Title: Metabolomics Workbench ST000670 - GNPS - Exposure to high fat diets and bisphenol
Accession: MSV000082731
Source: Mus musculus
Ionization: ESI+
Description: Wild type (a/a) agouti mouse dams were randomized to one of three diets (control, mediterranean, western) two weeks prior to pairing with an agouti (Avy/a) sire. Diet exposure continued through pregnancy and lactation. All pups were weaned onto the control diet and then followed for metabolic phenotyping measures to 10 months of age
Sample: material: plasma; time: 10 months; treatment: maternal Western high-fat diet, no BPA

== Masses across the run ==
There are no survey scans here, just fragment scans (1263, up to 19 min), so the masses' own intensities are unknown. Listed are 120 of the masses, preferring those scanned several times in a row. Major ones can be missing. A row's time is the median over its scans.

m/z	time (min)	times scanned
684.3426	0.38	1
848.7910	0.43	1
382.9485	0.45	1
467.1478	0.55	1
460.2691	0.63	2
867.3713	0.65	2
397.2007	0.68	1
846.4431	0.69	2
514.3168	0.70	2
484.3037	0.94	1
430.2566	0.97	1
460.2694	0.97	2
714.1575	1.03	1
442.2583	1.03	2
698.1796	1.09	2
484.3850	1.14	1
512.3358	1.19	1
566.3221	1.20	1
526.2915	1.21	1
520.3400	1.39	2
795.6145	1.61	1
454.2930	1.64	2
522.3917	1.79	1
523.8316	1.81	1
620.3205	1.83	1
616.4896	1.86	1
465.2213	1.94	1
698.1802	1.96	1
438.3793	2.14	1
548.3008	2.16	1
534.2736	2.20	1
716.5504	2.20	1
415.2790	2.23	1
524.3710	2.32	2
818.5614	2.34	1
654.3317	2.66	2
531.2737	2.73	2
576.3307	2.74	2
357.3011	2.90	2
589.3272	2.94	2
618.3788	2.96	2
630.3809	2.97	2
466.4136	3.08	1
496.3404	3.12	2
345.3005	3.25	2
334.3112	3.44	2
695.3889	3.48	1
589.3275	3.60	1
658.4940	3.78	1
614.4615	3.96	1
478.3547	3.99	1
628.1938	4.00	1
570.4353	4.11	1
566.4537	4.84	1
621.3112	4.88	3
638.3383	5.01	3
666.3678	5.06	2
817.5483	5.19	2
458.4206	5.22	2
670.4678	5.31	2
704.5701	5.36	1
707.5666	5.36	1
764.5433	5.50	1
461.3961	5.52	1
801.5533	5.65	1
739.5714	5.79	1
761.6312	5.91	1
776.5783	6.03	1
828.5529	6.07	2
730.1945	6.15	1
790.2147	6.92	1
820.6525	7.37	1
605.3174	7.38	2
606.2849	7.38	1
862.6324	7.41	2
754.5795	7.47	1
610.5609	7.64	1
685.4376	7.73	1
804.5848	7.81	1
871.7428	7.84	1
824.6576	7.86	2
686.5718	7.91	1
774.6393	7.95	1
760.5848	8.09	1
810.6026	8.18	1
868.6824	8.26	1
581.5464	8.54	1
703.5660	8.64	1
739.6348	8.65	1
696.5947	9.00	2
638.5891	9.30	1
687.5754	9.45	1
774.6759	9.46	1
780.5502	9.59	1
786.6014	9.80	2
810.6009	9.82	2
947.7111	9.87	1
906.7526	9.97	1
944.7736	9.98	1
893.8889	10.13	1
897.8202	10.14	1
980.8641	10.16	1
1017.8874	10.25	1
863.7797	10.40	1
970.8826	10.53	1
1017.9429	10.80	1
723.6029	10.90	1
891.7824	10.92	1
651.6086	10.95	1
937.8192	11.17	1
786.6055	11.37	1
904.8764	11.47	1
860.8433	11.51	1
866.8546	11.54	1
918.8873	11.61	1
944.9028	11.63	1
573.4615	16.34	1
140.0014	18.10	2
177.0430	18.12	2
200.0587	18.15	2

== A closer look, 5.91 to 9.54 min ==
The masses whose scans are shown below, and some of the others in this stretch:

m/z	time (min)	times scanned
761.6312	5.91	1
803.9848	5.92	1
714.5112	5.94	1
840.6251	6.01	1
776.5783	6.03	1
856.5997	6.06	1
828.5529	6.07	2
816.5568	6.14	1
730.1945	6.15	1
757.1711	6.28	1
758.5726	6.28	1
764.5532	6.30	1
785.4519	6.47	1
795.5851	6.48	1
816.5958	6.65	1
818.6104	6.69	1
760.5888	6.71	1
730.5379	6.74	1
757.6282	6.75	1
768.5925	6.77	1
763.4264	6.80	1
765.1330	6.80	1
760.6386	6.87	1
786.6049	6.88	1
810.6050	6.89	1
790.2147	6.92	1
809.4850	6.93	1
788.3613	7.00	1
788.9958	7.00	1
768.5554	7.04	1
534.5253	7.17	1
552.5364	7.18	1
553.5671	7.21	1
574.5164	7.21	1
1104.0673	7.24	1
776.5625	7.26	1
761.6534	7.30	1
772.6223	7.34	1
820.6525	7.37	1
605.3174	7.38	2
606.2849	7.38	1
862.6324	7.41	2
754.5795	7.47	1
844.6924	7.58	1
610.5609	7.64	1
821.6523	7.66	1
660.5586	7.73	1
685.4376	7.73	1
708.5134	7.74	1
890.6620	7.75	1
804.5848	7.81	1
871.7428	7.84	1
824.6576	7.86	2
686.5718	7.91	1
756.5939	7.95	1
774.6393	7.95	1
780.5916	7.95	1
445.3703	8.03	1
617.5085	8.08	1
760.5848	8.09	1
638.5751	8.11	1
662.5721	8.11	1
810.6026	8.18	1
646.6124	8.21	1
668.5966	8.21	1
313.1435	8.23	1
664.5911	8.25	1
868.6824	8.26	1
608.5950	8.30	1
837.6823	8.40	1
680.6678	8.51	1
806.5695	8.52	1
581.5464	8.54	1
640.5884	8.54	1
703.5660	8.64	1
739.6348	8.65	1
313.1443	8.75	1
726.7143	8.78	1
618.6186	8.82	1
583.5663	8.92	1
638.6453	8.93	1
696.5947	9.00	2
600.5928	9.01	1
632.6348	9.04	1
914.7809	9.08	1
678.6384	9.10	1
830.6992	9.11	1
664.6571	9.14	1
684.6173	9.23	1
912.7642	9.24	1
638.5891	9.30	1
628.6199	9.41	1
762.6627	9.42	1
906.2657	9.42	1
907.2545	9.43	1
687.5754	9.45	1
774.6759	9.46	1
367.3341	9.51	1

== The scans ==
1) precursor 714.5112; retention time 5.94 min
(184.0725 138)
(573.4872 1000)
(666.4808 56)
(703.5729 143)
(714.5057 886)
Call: Ion formula probably C39H73NO8P+.
Assigned peaks:
  184.0725 = C5H15NO4P+
  573.4872 = C37H65O4+
  666.4808 = C38H69NO6P+ loss of CH4O2
  714.5057 = precursor

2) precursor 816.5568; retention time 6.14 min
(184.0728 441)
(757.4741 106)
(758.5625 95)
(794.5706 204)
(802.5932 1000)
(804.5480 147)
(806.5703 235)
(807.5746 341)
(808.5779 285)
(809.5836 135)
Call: Ion formula probably C45H80NNaO8P+. This ion alone may not settle the call.

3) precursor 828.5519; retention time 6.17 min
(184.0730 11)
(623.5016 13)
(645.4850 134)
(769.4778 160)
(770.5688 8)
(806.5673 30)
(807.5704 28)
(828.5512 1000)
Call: Likely formula C46H80NO8P ([M+Na]+, ion C46H80NNaO8P+).
Assigned peaks:
  769.4778 = C43H71NaO8P+ loss of C3H9N
  828.5512 = precursor

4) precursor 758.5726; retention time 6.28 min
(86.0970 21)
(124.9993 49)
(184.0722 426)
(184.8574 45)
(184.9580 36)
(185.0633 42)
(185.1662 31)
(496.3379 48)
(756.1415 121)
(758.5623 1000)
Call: Level 3: PC 34:2 | C42H80NO8P | [M+H]+. Only the total of carbons and double bonds is known.
Assigned peaks:
  86.0970 = C5H12N+
  124.9993 = C2H6O4P+
  184.0722 = C5H15NO4P+
  496.3379 = C24H51NO7P+
  758.5623 = precursor

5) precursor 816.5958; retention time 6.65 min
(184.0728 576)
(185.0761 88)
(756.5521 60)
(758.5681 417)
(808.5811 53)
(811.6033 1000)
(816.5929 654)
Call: Level 3: PC O-40:8 | C48H82NO7P | [M+H]+. Only the total of carbons and double bonds is known.
Assigned peaks:
  184.0728 = C5H15NO4P+
  816.5929 = precursor

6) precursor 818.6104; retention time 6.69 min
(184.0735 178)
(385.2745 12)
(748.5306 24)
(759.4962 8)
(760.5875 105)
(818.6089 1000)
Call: [M+H]+ of PC O-40:7, C48H84NO7P (rule-based lipid annotation).
Assigned peaks:
  184.0735 = C5H15NO4P+
  748.5306 = C43H75NO7P+ loss of C5H10
  818.6089 = precursor

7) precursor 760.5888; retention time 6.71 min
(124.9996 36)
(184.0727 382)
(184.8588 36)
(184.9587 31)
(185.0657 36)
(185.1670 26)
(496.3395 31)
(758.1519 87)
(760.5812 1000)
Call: [M+H]+ of PC 34:1, C42H82NO8P (rule-based lipid annotation).
Assigned peaks:
  124.9996 = C2H6O4P+
  184.0727 = C5H15NO4P+
  496.3395 = C24H51NO7P+
  760.5812 = precursor

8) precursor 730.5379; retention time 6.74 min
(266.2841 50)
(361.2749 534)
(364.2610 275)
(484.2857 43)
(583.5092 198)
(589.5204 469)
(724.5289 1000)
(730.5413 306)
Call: Level 3: PE 35:2 | C40H76NO8P | [M+H]+.
Assigned peaks:
  266.2841 = C18H36N+
  361.2749 = C23H37O3+
  583.5092 = C39H67O3+
  589.5204 = C38H69O4+
  730.5413 = precursor

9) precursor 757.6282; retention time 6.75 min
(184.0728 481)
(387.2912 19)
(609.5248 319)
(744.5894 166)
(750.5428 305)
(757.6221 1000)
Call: Likely formula C43H85N2O6P ([M+H]+, ion C43H86N2O6P+). Likely class: Sphingolipids.
Assigned peaks:
  184.0728 = C5H15NO4P+
  757.6221 = precursor

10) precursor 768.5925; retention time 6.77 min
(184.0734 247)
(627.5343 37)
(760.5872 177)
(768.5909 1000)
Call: ether phosphatidylcholine; PC O-36:4; C44H82NO7P; [M+H]+.
Assigned peaks:
  184.0734 = C5H15NO4P+
  627.5343 = C41H71O4+
  768.5909 = precursor

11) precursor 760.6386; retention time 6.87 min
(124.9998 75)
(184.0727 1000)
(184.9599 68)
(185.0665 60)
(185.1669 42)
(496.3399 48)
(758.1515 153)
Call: Likely formula C42H83N2O6P ([M+NH4]+, ion C42H87N3O6P+).
Assigned peaks:
  124.9998 = C2H6O4P+

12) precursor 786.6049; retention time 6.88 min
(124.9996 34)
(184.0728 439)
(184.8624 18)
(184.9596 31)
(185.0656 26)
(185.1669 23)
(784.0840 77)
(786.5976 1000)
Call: Level 3: PC 36:2 | C44H84NO8P | [M+H]+.
Assigned peaks:
  124.9996 = C2H6O4P+
  184.0728 = C5H15NO4P+
  786.5976 = precursor

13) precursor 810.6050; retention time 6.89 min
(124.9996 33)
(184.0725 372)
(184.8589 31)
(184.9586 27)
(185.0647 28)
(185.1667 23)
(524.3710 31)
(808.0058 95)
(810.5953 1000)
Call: Fragments are those of a phosphatidylcholine. Mass fits PC 38:4, C46H84NO8P, as [M+H]+. Sum composition; the individual chains are not resolved.
Assigned peaks:
  124.9996 = C2H6O4P+
  184.0725 = C5H15NO4P+
  524.3710 = C26H55NO7P+
  810.5953 = precursor

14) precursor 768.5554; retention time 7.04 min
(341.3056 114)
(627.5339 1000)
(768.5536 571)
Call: Ion formula C43H79NO8P+; adduct and structure open. Likely class: Glycerophospholipids.
Assigned peaks:
  341.3056 = C21H41O3+
  627.5339 = C41H71O4+
  768.5536 = precursor

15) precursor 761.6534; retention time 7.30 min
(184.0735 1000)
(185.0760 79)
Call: Fragments are those of a sphingomyelin. Mass fits SM 38:0;O2, C43H89N2O6P, as [M+H]+.
Assigned peaks:
  184.0735 = C5H15NO4P+

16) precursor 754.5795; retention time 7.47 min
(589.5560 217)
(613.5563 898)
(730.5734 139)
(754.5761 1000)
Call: Ion formula C43H81NO7P+; adduct and structure open. Likely class: Glycerophospholipids.
Assigned peaks:
  589.5560 = C39H73O3+
  613.5563 = C41H73O3+
  754.5761 = precursor

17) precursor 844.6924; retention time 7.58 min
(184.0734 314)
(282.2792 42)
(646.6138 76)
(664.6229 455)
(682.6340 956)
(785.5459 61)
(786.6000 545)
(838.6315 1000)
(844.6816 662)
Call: Precursor loses C6H10O5 to 682.6340, C6H12O6 to 664.6229.

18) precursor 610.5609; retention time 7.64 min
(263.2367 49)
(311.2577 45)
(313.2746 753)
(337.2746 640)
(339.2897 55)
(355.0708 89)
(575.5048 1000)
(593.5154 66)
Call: Candidate ion formulas, none certain: C41H72NO2+, score 0.18.

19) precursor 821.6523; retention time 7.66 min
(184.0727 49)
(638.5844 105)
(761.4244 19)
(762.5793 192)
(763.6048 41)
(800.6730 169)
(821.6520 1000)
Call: Likely formula C46H91N2O6P ([M+Na]+, ion C46H91N2NaO6P+). Likely class: Sphingolipids.
Assigned peaks:
  762.5793 = C43H82NNaO6P+ loss of C3H9N
  763.6048 = C43H85N2NaO5P+ loss of C3H6O
  821.6520 = precursor

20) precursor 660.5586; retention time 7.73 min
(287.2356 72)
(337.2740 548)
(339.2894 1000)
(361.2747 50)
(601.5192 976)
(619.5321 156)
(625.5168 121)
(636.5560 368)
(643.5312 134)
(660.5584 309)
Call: Ion formula C41H74NO5+; adduct and structure open. Likely class: Glycerolipids.
Assigned peaks:
  287.2356 = C20H31O+
  337.2740 = C21H37O3+
  339.2894 = C21H39O3+
  361.2747 = C23H37O3+
  601.5192 = C39H69O4+ loss of C2H5NO
  619.5321 = C39H71O5+ loss of C2H3N
  625.5168 = C41H69O4+ loss of H2O + NH3
  643.5312 = C41H71O5+ loss of NH3
  660.5584 = precursor

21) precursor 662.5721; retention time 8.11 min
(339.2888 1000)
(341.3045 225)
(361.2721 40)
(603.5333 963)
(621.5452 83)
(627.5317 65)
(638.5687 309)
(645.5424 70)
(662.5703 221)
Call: Ion formula C41H76NO5+; adduct and structure open. Likely class: Glycerolipids.
Assigned peaks:
  339.2888 = C21H39O3+
  341.3045 = C21H41O3+
  361.2721 = C23H37O3+
  603.5333 = C39H71O4+ loss of C2H5NO
  621.5452 = C39H73O5+ loss of C2H3N
  627.5317 = C41H71O4+ loss of H2O + NH3
  645.5424 = C41H73O5+ loss of NH3
  662.5703 = precursor

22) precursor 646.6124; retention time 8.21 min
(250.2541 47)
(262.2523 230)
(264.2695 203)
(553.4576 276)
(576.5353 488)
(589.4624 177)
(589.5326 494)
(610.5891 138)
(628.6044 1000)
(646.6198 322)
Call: Tentatively the lipid Cer 42:3;O2 (C42H79NO3, [M+H]+).
Assigned peaks:
  250.2541 = C17H32N+
  262.2523 = C18H32N+
  264.2695 = C18H34N+
  576.5353 = C37H70NO3+ loss of C5H10
  610.5891 = C42H76NO+ loss of 2 H2O
  628.6044 = C42H78NO2+ loss of H2O
  646.6198 = precursor

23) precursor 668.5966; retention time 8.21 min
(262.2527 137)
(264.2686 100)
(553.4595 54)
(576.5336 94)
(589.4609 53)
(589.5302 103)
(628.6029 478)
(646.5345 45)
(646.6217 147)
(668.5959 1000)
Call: Appears at about the same time as scan 22, and the two masses fit one molecule, C42H79NO3, as [M+H]+ there and [M+Na]+ here. That would make the ion C42H79NNaO3+.
Assigned peaks:
  262.2527 = C18H32N+
  264.2686 = C18H34N+
  553.4595 = C35H62NaO3+
  668.5959 = precursor

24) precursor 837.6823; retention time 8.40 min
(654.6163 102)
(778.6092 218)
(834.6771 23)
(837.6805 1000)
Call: [M+Na]+ of SM 42:1;O2, C47H95N2O6P.
Assigned peaks:
  778.6092 = C44H86NNaO6P+ loss of C3H9N
  837.6805 = precursor

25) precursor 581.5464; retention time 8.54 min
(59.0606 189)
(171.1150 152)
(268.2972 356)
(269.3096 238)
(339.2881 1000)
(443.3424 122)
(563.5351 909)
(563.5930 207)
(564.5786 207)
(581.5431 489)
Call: Reads as inorganic or metal-containing ion.

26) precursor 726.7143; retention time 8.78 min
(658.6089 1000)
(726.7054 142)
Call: Ion formula C49H92NO2+; adduct and structure open. A better scan would help confirm this. Some main peaks are unassigned, so the spectrum may be mixed.

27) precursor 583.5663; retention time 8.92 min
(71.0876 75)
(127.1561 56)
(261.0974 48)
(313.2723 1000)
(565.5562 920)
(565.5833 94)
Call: Ion formula C37H75O4+; adduct and structure open.
Assigned peaks:
  313.2723 = C19H37O3+
  565.5562 = C37H73O3+ loss of H2O

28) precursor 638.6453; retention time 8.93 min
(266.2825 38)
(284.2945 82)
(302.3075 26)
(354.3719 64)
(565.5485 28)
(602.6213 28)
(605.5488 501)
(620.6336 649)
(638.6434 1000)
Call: Likely formula C41H83NO3 ([M+H]+, ion C41H84NO3+). Likely class: Sphingolipids.
Assigned peaks:
  266.2825 = C18H36N+
  284.2945 = C18H38NO+
  302.3075 = C18H40NO2+
  354.3719 = C23H48NO+
  602.6213 = C41H80NO+ loss of 2 H2O
  620.6336 = C41H82NO2+ loss of H2O
  638.6434 = precursor

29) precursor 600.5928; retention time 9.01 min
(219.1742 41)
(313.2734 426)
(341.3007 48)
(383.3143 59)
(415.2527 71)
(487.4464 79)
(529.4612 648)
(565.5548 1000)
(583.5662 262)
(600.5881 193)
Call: Likely formula C37H74O4 ([M+NH4]+, ion C37H78NO4+). Likely class: Glycerolipids.
Assigned peaks:
  219.1742 = C15H23O+
  313.2734 = C19H37O3+
  565.5548 = C37H73O3+ loss of H2O + NH3
  583.5662 = C37H75O4+ loss of NH3
  600.5881 = precursor

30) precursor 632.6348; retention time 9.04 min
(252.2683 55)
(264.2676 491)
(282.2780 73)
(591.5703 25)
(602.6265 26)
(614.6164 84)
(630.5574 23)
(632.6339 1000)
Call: ceramide; Cer 18:1;O2/24:0; C42H83NO3; [M+H-H2O]+.
Assigned peaks:
  252.2683 = C17H34N+
  264.2676 = C18H34N+
  282.2780 = C18H36NO+
  602.6265 = C41H80NO+ loss of CH2O
  632.6339 = precursor

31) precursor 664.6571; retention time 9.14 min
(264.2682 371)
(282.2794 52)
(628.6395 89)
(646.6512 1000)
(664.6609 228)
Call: Tentatively the lipid Cer 43:1;O2 (C43H85NO3, [M+H]+).
Assigned peaks:
  264.2682 = C18H34N+
  282.2794 = C18H36NO+
  628.6395 = C43H82NO+ loss of 2 H2O
  646.6512 = C43H84NO2+ loss of H2O
  664.6609 = precursor

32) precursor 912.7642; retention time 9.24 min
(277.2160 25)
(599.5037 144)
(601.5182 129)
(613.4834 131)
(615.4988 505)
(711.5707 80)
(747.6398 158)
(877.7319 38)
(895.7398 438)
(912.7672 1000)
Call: Ion formula C57H102NO7+; adduct and structure open.
Assigned peaks:
  277.2160 = C18H29O2+
  599.5037 = C39H67O4+
  601.5182 = C39H69O4+
  613.4834 = C39H65O5+
  615.4988 = C39H67O5+
  877.7319 = C57H97O6+ loss of H2O + NH3
  895.7398 = C57H99O7+ loss of NH3
  912.7672 = precursor

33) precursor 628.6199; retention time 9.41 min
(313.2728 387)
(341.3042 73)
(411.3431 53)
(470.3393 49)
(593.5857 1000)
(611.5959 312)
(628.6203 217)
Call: Likely formula C39H78O4 ([M+NH4]+, ion C39H82NO4+). Likely class: Glycerolipids.
Assigned peaks:
  313.2728 = C19H37O3+
  341.3042 = C21H41O3+
  593.5857 = C39H77O3+ loss of H2O + NH3
  611.5959 = C39H79O4+ loss of NH3
  628.6203 = precursor

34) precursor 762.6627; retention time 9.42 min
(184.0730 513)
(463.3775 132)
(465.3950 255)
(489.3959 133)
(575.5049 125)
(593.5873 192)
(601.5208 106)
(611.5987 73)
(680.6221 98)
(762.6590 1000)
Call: triacylglycerol; TG 44:3; C47H84O6; [M+NH4]+.
Assigned peaks:
  463.3775 = C29H51O4+
  465.3950 = C29H53O4+
  489.3959 = C31H53O4+
  575.5049 = C37H67O4+
  593.5873 = C39H77O3+
  601.5208 = C39H69O4+
  611.5987 = C39H79O4+
  680.6221 = C42H82NO5+ loss of C5H6O
  762.6590 = precursor

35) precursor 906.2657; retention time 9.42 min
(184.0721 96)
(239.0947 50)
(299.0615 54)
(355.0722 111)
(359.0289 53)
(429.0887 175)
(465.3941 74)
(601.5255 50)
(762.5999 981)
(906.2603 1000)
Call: Reads as siloxane background ion. A better scan would help confirm this.

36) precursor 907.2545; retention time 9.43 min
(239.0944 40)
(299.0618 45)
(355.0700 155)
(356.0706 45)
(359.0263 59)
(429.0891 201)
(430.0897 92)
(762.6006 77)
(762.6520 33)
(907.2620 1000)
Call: Reads as siloxane background ion.

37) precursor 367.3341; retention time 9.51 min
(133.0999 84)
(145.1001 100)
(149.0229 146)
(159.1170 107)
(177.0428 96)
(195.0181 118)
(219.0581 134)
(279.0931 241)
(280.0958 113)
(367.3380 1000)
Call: Ion formula probably C27H43+. A better scan would help confirm this.

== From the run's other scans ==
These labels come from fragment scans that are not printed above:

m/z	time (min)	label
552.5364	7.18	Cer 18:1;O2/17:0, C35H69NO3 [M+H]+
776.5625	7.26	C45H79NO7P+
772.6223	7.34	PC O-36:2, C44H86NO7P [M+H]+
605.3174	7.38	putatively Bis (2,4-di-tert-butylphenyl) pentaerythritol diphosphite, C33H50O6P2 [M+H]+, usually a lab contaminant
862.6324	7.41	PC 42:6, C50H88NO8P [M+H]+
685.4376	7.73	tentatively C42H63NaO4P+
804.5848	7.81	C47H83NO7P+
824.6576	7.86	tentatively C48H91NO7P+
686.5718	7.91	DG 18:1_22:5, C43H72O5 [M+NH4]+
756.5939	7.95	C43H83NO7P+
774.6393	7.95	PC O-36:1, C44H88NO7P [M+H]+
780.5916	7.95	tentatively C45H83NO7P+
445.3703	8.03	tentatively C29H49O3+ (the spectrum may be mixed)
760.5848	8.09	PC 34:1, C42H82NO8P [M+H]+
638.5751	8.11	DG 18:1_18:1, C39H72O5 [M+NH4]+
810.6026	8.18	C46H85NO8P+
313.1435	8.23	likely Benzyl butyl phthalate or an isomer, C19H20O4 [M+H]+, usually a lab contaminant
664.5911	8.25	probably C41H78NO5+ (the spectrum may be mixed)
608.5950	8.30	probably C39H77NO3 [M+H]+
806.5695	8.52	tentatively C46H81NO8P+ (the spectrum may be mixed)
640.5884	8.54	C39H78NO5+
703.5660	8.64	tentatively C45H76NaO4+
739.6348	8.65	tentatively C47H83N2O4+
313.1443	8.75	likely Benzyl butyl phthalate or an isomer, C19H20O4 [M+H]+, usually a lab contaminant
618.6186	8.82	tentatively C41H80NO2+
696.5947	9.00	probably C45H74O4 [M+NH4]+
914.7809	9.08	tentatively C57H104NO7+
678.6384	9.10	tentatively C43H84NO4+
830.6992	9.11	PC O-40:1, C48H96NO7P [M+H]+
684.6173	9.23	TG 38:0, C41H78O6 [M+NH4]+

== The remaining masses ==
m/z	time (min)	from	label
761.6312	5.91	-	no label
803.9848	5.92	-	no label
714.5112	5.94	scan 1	tentatively C39H73NO8P+
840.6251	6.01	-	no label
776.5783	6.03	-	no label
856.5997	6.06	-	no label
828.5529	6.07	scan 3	probably C46H80NO8P [M+Na]+
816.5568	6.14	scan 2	tentatively C45H80NNaO8P+
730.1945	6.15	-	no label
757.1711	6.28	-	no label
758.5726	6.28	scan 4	PC 34:2, C42H80NO8P [M+H]+
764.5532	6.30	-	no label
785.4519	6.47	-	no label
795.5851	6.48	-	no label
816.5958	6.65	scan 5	PC O-40:8, C48H82NO7P [M+H]+
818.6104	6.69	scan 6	PC O-40:7, C48H84NO7P [M+H]+
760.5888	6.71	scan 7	PC 34:1, C42H82NO8P [M+H]+
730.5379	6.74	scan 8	PE 35:2, C40H76NO8P [M+H]+
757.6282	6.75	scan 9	probably C43H85N2O6P [M+H]+
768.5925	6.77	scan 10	PC O-36:4, C44H82NO7P [M+H]+
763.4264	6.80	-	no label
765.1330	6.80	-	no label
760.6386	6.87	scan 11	probably C42H83N2O6P [M+NH4]+
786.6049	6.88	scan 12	PC 36:2, C44H84NO8P [M+H]+
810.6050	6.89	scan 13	PC 38:4, C46H84NO8P [M+H]+
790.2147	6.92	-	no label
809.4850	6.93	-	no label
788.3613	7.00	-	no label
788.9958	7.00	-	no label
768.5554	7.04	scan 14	C43H79NO8P+
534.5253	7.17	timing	probably [M+H-H2O]+ of the molecule that gives 552.5364 (Cer 18:1;O2/17:0)
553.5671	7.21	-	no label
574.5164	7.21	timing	probably [M+Na]+ of the molecule that gives 552.5364 (Cer 18:1;O2/17:0)
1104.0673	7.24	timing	probably [2M+H]+ of the molecule that gives 552.5364 (Cer 18:1;O2/17:0)
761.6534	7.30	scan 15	SM 38:0;O2, C43H89N2O6P [M+H]+
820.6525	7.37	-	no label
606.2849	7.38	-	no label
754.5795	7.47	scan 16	C43H81NO7P+
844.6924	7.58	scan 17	no label
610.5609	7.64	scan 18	no label
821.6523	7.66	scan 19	probably C46H91N2O6P [M+Na]+
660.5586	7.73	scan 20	C41H74NO5+
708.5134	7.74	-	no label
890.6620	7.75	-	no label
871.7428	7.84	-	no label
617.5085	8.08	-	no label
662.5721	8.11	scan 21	C41H76NO5+
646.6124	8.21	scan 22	tentatively Cer 42:3;O2, C42H79NO3 [M+H]+
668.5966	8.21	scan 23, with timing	probably [M+Na]+ of the molecule that gives 646.6124 (tentatively Cer 42:3;O2)
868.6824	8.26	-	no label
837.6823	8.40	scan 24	SM 42:1;O2, C47H95N2O6P [M+Na]+
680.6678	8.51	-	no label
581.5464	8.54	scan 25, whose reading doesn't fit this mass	no label
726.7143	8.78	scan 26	probably C49H92NO2+ (the spectrum may be mixed)
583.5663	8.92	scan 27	C37H75O4+
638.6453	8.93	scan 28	probably C41H83NO3 [M+H]+
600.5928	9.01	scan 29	probably C37H74O4 [M+NH4]+
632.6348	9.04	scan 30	Cer 18:1;O2/24:0, C42H83NO3 [M+H-H2O]+
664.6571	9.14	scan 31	tentatively Cer 43:1;O2, C43H85NO3 [M+H]+
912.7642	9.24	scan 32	C57H102NO7+
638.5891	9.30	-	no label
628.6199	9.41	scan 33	probably C39H78O4 [M+NH4]+
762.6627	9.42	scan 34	TG 44:3, C47H84O6 [M+NH4]+
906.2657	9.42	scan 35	probably a siloxane background ion
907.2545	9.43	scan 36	probably a siloxane background ion
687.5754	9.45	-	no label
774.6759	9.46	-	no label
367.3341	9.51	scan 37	tentatively C27H43+

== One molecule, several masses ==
- At 7.18 min, 4 masses probably come from one molecule, Cer 18:1;O2/17:0 (C35H69NO3): 552.5364 [M+H]+, 574.5164 [M+Na]+, 534.5253 [M+H-H2O]+ and 1104.0673 [2M+H]+.
- At 8.21 min, 2 masses probably come from one molecule, tentatively Cer 42:3;O2 (C42H79NO3): 646.6124 [M+H]+ and 668.5966 [M+Na]+.